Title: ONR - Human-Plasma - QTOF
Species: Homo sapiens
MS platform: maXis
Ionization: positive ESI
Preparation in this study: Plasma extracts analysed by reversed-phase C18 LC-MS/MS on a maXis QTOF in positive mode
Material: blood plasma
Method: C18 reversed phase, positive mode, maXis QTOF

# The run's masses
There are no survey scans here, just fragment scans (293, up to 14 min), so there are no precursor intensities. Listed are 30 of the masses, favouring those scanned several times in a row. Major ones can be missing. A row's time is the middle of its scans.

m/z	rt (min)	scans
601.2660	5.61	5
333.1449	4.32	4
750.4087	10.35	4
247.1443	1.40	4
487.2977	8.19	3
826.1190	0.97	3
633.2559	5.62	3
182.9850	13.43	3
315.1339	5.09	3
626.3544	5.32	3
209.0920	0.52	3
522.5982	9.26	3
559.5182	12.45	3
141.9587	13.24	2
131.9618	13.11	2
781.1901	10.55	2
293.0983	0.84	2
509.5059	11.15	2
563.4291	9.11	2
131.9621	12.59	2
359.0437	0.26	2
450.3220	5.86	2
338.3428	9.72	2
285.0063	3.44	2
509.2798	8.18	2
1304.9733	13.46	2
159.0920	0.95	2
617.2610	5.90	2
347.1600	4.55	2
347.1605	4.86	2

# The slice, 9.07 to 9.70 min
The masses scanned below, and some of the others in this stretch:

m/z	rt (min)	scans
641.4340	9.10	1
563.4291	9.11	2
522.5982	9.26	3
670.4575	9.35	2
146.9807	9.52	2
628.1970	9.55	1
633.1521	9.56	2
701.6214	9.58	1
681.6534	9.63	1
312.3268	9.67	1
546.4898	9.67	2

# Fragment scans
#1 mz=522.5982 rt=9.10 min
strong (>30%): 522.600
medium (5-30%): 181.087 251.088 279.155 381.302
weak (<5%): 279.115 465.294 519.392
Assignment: Composition C36H76N+; not identified further. This scan alone may not settle the call.

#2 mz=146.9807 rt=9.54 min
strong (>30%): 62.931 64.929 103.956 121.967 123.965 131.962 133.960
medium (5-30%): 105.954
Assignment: Reads as inorganic or metal-containing ion. (p = 0.80)

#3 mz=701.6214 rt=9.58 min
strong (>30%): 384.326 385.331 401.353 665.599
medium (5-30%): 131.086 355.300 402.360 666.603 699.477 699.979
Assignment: Best ion formula, uncertain: C44H81N2O4+. (p = 0.67). Likely class: Fatty Acyls.
Annotated peaks:
- 665.599 C44H77N2O2+ loss of 2 H2O
- 402.360 C26H46N2O+•
- 401.353 C26H45N2O+
- 384.326 C26H42NO+
- 355.300 C25H39O+
- 131.086 C10H11+
Chance of each structure for C44H80N2O4 [M+H]+:
- CCCCCCC(O)CCCCCCCCCCC(=O)NCc1cccc(CNC(=O)CCCCCCCCCCC(O)CCCCCC)c1, p=28%
- CCCCCCC(O)CCCCCCCCCCC(=O)NCc1ccc(CNC(=O)CCCCCCCCCCC(O)CCCCCC)cc1, p=17%
- CCCCCCCC(O)CCCCCCCCCC(=O)NCc1cccc(CNC(=O)CCCCCCCCCC(O)CCCCCCC)c1, p=3%
- other, p=52%

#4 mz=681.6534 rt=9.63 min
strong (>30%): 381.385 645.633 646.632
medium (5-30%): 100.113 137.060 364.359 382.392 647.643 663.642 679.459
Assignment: Tentatively CCCCCCC(O)CCCCCCCCCCC(=O)NCCCCCCNC(=O)CCCCCCCCCCC(O)CCCCCC or a related isomer (C42H84N2O4, [M+H]+). (p = 0.51). Likely class: Fatty Acyls.
Annotated peaks:
- 663.642 C42H83N2O3+ loss of H2O
- 381.385 C24H49N2O+
- 364.359 C24H46NO+
- 137.060 C8H9O2+
- 100.113 C6H14N+

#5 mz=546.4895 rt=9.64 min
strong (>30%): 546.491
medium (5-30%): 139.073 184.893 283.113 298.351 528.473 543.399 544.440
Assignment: Best ion formula, uncertain: C35H64NO3+. This scan alone may not settle the call.

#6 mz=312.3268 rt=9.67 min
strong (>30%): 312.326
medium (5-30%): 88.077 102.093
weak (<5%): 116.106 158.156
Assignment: Best ion formula, uncertain: C20H42NO+.

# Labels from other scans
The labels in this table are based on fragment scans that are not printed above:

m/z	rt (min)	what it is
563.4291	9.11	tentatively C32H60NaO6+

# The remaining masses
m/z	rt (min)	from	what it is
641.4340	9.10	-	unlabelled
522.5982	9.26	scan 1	probably C36H76N+
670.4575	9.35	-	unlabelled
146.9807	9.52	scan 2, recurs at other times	probably an inorganic or metal-containing ion (perhaps background, or a peak's tail)
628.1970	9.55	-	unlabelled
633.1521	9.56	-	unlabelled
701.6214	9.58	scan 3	tentatively C44H81N2O4+
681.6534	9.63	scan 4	tentatively CCCCCCC(O)CCCCCCCCCCC(=O)NCCCCCCNC(=O)CCCCCCCCCCC(O)CCCCCC or an isomer, C42H84N2O4 [M+H]+, usually a lab contaminant
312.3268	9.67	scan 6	tentatively C20H42NO+
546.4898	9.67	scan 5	tentatively C35H64NO3+